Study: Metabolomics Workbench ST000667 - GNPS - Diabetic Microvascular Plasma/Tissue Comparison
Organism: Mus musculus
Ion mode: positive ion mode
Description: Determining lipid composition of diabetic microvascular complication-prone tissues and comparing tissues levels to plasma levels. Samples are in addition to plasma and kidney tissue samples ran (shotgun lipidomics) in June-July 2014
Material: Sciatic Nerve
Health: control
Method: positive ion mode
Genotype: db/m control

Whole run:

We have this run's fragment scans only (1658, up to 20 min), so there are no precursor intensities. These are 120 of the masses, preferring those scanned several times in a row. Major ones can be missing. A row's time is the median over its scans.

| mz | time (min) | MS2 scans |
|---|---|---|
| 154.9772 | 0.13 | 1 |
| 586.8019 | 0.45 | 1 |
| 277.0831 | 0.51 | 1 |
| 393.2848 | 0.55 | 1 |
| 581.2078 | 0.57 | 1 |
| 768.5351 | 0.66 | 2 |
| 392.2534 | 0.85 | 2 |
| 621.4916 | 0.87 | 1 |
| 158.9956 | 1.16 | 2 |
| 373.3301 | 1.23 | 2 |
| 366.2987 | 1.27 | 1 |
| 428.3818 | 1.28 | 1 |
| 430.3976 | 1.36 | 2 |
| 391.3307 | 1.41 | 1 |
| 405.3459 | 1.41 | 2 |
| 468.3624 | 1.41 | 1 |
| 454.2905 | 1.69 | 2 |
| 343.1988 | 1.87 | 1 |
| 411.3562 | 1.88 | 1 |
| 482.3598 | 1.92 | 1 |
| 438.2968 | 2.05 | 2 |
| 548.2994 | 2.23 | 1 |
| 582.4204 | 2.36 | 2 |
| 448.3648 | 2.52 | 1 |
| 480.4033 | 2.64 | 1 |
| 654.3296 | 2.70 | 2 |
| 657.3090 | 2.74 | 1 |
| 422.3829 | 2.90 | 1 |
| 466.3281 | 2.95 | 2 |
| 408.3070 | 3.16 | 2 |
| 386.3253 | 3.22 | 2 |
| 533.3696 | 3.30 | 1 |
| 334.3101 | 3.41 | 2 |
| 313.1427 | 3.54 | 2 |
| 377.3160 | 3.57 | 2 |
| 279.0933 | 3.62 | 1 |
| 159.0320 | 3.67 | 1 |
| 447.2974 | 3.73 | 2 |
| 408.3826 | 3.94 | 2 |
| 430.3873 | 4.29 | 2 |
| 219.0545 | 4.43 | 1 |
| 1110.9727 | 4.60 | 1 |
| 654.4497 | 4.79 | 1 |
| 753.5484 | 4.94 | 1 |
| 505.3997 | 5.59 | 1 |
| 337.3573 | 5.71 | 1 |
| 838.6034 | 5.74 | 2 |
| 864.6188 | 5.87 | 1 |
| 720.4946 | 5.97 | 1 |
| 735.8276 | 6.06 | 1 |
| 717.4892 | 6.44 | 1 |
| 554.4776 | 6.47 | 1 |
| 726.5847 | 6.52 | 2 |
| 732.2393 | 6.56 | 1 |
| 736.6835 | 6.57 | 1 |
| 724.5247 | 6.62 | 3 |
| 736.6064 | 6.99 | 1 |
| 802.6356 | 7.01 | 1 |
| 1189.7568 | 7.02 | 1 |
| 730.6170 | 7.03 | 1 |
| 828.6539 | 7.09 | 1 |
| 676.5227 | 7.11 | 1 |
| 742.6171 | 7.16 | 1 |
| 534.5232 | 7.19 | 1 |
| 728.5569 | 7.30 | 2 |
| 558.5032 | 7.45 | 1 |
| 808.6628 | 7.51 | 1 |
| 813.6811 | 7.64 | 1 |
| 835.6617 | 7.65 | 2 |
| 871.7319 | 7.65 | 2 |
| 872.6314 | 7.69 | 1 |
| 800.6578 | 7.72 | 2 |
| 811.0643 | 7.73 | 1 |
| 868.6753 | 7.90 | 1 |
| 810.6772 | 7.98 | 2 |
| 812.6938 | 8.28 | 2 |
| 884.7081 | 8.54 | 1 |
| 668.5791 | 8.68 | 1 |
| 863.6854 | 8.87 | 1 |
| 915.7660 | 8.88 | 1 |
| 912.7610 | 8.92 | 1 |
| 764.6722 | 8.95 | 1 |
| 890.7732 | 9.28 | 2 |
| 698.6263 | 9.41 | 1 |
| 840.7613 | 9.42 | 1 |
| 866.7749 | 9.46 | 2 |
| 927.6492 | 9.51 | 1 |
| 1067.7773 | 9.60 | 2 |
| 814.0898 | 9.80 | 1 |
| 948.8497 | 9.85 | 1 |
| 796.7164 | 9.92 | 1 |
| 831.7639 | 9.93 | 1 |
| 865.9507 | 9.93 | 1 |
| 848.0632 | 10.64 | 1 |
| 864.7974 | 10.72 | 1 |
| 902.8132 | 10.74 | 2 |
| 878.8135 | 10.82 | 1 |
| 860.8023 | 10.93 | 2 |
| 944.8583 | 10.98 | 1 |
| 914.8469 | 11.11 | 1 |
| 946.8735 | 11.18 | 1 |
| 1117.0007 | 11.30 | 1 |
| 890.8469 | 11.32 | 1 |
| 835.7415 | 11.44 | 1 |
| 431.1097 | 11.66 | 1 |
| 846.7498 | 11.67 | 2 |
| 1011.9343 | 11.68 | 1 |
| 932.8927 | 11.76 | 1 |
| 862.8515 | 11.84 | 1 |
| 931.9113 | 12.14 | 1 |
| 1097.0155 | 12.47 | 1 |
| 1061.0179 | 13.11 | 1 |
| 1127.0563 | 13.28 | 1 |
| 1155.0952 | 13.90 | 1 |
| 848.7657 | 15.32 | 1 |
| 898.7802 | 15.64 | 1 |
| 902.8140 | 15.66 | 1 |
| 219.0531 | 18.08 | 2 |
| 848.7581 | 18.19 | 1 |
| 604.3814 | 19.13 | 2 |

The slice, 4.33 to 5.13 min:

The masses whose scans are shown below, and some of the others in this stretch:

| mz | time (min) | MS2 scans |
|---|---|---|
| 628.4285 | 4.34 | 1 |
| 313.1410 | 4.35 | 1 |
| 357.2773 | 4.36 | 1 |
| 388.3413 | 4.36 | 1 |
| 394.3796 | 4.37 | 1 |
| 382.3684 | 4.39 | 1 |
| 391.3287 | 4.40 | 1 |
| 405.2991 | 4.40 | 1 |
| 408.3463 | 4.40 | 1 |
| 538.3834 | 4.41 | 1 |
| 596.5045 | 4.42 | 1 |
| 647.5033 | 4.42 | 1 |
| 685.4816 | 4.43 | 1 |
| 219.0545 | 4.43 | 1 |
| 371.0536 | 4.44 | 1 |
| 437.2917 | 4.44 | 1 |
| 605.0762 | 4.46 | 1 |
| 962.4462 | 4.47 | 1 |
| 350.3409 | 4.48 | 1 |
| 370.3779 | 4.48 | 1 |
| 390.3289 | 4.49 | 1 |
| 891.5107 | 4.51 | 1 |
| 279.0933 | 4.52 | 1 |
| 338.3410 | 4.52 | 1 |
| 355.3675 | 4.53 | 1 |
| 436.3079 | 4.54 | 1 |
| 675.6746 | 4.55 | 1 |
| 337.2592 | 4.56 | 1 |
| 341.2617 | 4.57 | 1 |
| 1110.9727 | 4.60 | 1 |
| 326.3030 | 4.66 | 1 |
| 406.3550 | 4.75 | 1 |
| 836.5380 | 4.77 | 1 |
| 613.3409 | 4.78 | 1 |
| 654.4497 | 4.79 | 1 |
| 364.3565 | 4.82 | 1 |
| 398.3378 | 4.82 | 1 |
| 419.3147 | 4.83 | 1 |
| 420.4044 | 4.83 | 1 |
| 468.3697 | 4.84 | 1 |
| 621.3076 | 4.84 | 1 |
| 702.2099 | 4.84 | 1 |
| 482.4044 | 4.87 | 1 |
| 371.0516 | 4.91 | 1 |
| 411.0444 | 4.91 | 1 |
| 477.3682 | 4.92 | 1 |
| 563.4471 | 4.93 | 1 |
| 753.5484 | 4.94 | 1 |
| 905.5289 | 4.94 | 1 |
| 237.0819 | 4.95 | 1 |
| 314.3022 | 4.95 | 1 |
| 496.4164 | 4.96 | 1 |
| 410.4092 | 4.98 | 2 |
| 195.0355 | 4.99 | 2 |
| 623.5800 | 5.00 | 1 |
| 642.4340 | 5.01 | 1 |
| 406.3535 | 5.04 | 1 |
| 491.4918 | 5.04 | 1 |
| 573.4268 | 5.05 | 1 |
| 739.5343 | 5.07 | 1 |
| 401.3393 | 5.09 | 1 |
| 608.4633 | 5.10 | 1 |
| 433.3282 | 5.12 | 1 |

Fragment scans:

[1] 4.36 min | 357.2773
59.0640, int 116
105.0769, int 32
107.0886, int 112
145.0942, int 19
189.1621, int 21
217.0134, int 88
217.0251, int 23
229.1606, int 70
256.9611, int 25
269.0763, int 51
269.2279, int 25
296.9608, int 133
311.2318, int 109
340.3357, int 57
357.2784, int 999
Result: Ion formula probably C24H37O2+. A better scan would help confirm this.

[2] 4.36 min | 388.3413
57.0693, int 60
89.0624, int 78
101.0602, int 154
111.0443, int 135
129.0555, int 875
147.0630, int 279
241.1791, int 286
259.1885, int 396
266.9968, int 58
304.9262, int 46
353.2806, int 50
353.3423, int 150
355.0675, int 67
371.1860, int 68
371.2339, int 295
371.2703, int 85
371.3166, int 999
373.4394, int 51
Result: Ion formula probably C22H46NO4+. This ion alone may not settle the call.
Annotated peaks:
371.3166 C22H43O4+ (NH3 lost)
129.0555 C6H9O3+
111.0443 C6H7O2+
101.0602 C5H9O2+
57.0693 C4H9+

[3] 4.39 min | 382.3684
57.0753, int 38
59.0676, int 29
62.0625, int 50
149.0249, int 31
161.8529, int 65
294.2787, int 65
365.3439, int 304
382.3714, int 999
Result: Candidate ion formulas, none certain: C24H48NO2+, score 0.57. Top candidate: [M+H]+ of C24H47NO2. Assuming C24H48NO2+: assigned ions: 365.3439 C24H45O2+, 294.2787 C19H36NO+. Mass differences fit NH3 to 365.3439.

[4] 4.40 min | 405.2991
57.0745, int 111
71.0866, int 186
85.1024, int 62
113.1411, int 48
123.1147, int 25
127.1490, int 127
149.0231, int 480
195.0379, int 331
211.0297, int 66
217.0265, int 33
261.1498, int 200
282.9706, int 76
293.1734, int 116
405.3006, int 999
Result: [M+H]+ of C25H40O4; a weak lead is 2-O-(6-methylheptyl) 1-O-nonyl benzene-1,2-dicarboxylate, CCCCCCCCCOC(=O)c1ccccc1C(=O)OCCCCCC(C)C or something close to it. Likely class: Benzene and substituted derivatives.
Annotated peaks:
405.3006 C25H41O4+ precursor
293.1734 C17H25O4+ (C8H16 lost)
261.1498 C16H21O3+ (C9H20O lost)
149.0231 C8H5O3+
127.1490 C9H19+
71.0866 C5H11+

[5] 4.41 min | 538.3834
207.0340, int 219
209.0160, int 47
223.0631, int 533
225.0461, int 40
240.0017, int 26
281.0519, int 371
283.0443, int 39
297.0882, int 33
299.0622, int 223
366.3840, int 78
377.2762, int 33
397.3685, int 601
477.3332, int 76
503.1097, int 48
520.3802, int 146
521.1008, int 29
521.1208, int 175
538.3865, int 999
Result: lysophosphatidylethanolamine; LPE 22:0; C27H56NO7P; [M+H]+. Branching and the place of the chain on the backbone are not determined.
Annotated peaks:
538.3865 C27H57NO7P+ precursor
477.3332 C25H50O6P+ (C2H7NO lost)
397.3685 C25H49O3+ (C2H8NO4P lost)

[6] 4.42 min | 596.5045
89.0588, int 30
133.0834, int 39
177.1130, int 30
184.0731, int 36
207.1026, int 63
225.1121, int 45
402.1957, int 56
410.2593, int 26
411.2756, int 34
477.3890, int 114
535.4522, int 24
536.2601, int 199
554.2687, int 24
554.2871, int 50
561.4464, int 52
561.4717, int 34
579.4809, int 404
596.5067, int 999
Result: Ion formula probably C32H70NO8+.
Annotated peaks:
596.5067 C32H70NO8+ precursor
579.4809 C32H67O8+ (NH3 lost)
561.4717 C32H65O7+ (H2O + NH3 lost)
225.1121 C12H17O4+
207.1026 C12H15O3+
Ranked candidates for C32H66O8 [M+NH4]+:
CCCCCCCCCCCCCCCCCCOCCOCCOCCOCCOCCOCCOCCO (54%)
something else (46%)

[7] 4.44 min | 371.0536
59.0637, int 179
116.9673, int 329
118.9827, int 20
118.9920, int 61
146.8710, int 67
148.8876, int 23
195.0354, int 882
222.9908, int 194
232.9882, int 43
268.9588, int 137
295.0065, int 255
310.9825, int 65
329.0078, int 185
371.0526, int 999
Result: Reads as metal adduct ion. A better scan would help confirm this.

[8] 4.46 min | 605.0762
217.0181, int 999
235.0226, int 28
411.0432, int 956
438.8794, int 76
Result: Candidate ion formulas, none certain: C26H21O17+, score 0.41; C18H27N2O17P2+, score 0.11.

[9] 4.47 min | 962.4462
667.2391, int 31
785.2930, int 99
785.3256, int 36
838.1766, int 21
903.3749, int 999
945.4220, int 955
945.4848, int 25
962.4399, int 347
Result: Mass differences fit NH3 to 945.4220, C3H9N to 903.3749.

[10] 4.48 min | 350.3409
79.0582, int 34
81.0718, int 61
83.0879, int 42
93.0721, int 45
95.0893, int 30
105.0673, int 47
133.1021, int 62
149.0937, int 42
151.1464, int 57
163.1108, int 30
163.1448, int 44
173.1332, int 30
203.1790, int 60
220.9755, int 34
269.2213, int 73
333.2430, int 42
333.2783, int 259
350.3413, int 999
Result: Small ions: 133.1021 C10H13+.

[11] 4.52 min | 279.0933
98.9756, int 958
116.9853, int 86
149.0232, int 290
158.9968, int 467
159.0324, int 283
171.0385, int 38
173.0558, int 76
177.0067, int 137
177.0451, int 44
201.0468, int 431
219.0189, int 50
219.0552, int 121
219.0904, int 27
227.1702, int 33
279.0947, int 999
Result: Composition C18H16OP+; not identified further. Much of the strong signal is not assigned to this ion.

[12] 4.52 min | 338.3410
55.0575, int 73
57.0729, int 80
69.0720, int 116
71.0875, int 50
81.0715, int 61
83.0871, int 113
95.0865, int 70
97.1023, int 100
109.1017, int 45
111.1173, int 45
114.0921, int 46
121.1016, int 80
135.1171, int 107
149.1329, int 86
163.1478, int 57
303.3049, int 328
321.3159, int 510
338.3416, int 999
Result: Composition C22H44NO+; not identified further. Likely class: Fatty Acyls.
Annotated peaks:
338.3416 C22H44NO+ precursor
321.3159 C22H41O+ (NH3 lost)
303.3049 C22H39+ (H2O + NH3 lost)
163.1478 C12H19+
149.1329 C11H17+
135.1171 C10H15+
121.1016 C9H13+
114.0921 C6H12NO+
111.1173 C8H15+
109.1017 C8H13+
97.1023 C7H13+
95.0865 C7H11+

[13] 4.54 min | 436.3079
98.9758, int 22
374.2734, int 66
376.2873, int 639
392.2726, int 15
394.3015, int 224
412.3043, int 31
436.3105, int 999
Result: Mass differences fit C2H2O to 394.3015, C2H4O2 to 376.2873.

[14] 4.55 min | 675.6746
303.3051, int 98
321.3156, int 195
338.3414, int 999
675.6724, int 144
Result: Composition C44H87N2O2+; not identified further. Likely class: Fatty Acyls.
Annotated peaks:
675.6724 C44H87N2O2+ precursor
338.3414 C22H44NO+
321.3156 C22H41O+
303.3051 C22H39+

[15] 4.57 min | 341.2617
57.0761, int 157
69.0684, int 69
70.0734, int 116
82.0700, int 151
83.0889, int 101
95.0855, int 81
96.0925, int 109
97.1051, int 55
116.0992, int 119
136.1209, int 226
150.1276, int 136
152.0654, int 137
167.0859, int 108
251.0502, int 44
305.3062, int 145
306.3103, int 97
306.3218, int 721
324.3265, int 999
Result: Small ions: 150.1276 C10H16N+, 95.0855 C7H11+.

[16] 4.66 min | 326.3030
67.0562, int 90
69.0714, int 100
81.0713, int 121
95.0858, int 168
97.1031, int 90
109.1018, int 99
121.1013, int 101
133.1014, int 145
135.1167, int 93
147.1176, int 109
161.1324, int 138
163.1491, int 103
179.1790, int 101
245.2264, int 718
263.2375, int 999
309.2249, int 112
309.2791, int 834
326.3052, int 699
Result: C20H40NO2+; most likely C20H36O2 as [M+NH4]+. No structure assigned. Likely class: Fatty Acyls.
Annotated peaks:
326.3052 C20H40NO2+ precursor
309.2791 C20H37O2+ (NH3 lost)
263.2375 C18H31O+
245.2264 C18H29+
179.1790 C13H23+ (C7H17NO2 lost)
163.1491 C12H19+
161.1324 C12H17+
147.1176 C11H15+
135.1167 C10H15+
133.1014 C10H13+
121.1013 C9H13+
109.1018 C8H13+
95.0858 C7H11+

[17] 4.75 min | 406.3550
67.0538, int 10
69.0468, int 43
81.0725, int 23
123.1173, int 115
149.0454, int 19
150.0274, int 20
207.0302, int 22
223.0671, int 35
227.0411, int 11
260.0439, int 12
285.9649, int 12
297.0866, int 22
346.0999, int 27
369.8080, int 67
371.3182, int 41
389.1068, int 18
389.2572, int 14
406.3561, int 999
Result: Mass differences fit H2O + NH3 to 371.3182. Small ions: 123.1173 C9H15+, 67.0538 C5H7+.

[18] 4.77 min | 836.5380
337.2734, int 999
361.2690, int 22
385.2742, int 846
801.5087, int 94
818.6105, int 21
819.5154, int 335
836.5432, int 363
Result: C46H79NO10P+; most likely C46H75O10P as [M+NH4]+. No structure assigned. Likely class: Glycerophospholipids.
Annotated peaks:
836.5432 C46H79NO10P+ precursor
819.5154 C46H76O10P+ (NH3 lost)
801.5087 C46H74O9P+ (H2O + NH3 lost)
385.2742 C25H37O3+
337.2734 C21H37O3+

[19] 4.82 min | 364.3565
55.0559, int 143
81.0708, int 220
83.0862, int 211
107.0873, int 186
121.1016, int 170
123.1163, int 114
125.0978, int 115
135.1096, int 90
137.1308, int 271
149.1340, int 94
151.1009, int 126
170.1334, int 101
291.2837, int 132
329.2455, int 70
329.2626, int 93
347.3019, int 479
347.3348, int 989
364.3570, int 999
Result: Ion formula probably C24H46NO+. A better scan would help confirm this.

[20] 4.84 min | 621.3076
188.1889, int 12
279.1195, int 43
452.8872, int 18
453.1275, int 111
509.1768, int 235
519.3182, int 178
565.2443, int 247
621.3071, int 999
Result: C33H51O7P2+; most likely C33H50O7P2 as [M+H]+. No structure assigned. Likely class: Benzene and substituted derivatives. A better scan would help confirm this.
Annotated peaks:
621.3071 C33H51O7P2+ precursor
565.2443 C29H43O7P2+ (C4H8 lost)
519.3182 C30H49O3P2+ (C3H2O4 lost)
Ranked candidates for C33H50O7P2 [M+H]+:
CC(C)(C)c1ccc(OP2OCC3(CO2)COP(=O)(Oc2ccc(C(C)(C)C)cc2C(C)(C)C)OC3)c(C(C)(C)C)c1 (29%)
CC(C)(C)c1ccc(OP2(=O)OCC3(CO2)COP(=O)(c2ccc(C(C)(C)C)cc2C(C)(C)C)OC3)c(C(C)(C)C)c1 (in silico) (3%)
something else (68%)

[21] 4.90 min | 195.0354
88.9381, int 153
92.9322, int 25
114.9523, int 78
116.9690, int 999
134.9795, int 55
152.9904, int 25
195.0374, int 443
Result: Reads as inorganic or metal-containing ion.

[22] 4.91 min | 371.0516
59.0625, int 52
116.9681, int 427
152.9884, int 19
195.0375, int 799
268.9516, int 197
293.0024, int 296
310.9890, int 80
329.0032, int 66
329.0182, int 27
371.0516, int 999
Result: Reads as metal adduct ion. A better scan would help confirm this.

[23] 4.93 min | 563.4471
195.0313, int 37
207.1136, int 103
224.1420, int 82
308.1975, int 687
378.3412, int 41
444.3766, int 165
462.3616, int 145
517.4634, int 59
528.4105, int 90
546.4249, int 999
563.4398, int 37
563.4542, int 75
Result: Ion formula probably C32H59N4O4+.
Annotated peaks:
563.4542 C32H59N4O4+ precursor
546.4249 C32H56N3O4+ (NH3 lost)
462.3616 C31H46N2O+•
308.1975 C16H26N3O3+
224.1420 C16H18N+
207.1136 C11H15N2O2+

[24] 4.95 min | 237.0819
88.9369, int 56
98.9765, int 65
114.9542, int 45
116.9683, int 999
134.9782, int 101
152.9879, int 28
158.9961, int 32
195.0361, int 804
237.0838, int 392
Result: Reads as inorganic or metal-containing ion.

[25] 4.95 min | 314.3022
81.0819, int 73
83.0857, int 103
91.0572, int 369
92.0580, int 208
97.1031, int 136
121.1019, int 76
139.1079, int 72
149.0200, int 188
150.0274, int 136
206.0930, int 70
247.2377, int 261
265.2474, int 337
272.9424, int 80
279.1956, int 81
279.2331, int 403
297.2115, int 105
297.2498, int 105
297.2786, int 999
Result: Mass differences fit NH3 to 297.2786. Small ions: 83.0857 C6H11+.

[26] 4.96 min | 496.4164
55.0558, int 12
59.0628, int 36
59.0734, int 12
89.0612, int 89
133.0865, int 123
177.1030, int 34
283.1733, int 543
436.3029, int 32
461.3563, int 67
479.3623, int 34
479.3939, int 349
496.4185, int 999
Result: [M+NH4]+ of C26H54O7; a weak lead is 3,6,9,12,15,18-Hexaoxadotriacontan-1-ol, CCCCCCCCCCCCCCOCCOCCOCCOCCOCCOCCO or something close to it. Likely class: Organooxygen compounds.
Annotated peaks:
496.4185 C26H58NO7+ precursor
479.3939 C26H55O7+ (NH3 lost)
283.1733 C12H27O7+
Ranked candidates for C26H54O7 [M+NH4]+:
3,6,9,12,15,18-Hexaoxadotriacontan-1-ol, CCCCCCCCCCCCCCOCCOCCOCCOCCOCCOCCO (38%)
something else (62%)

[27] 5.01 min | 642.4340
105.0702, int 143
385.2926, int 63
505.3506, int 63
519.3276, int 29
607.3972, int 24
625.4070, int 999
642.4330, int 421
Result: Ion formula probably C38H60NO7+.
Annotated peaks:
642.4330 C38H60NO7+ precursor
625.4070 C38H57O7+ (NH3 lost)
505.3506 C30H49O6+ (C8H11NO lost)
385.2926 C22H41O5+
105.0702 C8H9+
Ranked candidates for C38H56O7 [M+NH4]+:
CCCCCCCCCCCCCCCC(=O)OCC(O)C1OC(c2ccc(C)cc2)OC2COC(c3ccc(C)cc3)OC21 (in silico) (10%)
something else (90%)

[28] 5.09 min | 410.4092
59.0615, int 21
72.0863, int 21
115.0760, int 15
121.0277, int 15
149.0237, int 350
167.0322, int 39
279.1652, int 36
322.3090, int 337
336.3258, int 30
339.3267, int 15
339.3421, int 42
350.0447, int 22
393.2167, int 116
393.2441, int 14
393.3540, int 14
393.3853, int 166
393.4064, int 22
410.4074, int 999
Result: C25H52N3O+; most likely C25H51N3O as [M+H]+. No structure assigned.

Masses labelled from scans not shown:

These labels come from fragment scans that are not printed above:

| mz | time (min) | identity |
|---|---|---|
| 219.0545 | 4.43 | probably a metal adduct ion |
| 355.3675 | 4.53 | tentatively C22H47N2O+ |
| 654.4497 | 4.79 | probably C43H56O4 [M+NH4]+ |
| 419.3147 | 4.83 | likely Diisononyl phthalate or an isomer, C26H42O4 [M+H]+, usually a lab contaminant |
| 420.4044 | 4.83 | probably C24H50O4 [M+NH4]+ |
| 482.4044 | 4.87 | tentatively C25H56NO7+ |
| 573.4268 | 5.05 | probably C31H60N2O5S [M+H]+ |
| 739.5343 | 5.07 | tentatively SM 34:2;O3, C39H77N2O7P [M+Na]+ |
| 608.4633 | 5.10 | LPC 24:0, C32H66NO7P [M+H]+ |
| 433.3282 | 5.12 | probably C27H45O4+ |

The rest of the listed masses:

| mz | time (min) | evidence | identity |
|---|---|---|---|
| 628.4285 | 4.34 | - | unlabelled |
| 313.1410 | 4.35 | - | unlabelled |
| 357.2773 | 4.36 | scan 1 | tentatively C24H37O2+ |
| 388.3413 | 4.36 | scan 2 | tentatively C22H46NO4+ |
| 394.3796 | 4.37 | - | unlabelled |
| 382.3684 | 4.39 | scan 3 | unlabelled |
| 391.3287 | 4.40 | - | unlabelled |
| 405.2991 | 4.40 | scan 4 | tentatively 2-O-(6-methylheptyl) 1-O-nonyl benzene-1,2-dicarboxylate or an isomer, C25H40O4 [M+H]+, usually a lab contaminant |
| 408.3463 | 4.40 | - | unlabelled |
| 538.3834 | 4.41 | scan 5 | LPE 22:0, C27H56NO7P [M+H]+ |
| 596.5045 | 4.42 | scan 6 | tentatively C32H70NO8+ |
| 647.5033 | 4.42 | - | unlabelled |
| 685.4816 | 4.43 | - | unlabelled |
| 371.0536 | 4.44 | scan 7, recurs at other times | probably a metal adduct ion (perhaps background, or a peak's tail) |
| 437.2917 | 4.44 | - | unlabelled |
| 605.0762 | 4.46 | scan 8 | unlabelled |
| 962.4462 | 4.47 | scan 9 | unlabelled |
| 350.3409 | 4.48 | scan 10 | unlabelled |
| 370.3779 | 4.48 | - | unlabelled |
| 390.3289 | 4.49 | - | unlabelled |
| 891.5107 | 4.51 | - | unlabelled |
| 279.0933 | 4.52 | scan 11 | probably C18H16OP+ (the spectrum may be mixed) |
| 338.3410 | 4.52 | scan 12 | C22H44NO+ |
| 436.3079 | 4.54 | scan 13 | unlabelled |
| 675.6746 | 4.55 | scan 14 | C44H87N2O2+ |
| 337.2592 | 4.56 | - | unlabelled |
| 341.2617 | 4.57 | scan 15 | unlabelled |
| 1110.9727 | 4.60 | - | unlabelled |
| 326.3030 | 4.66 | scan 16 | probably C20H36O2 [M+NH4]+ |
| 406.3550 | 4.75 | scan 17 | unlabelled |
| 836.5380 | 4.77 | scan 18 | probably C46H75O10P [M+NH4]+ |
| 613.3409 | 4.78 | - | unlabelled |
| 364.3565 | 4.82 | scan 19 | tentatively C24H46NO+ |
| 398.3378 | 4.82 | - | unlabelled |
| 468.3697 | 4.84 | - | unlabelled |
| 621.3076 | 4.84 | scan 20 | probably C33H50O7P2 [M+H]+ |
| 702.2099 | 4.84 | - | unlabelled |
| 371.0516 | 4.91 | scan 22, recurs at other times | probably a metal adduct ion (perhaps background, or a peak's tail) |
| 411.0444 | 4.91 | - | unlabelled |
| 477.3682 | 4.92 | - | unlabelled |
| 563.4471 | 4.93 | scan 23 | tentatively C32H59N4O4+ |
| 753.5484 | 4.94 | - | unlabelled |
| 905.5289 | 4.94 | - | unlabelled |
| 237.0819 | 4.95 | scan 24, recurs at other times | probably an inorganic or metal-containing ion (perhaps background, or a peak's tail) |
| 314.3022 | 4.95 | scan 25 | unlabelled |
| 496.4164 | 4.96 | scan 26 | tentatively 3,6,9,12,15,18-Hexaoxadotriacontan-1-ol or an isomer, C26H54O7 [M+NH4]+, usually a lab contaminant |
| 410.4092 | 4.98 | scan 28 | probably C25H51N3O [M+H]+ |
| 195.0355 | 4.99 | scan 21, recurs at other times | probably an inorganic or metal-containing ion (perhaps background, or a peak's tail) |
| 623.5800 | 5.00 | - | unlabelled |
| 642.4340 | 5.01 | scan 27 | tentatively C38H60NO7+ |
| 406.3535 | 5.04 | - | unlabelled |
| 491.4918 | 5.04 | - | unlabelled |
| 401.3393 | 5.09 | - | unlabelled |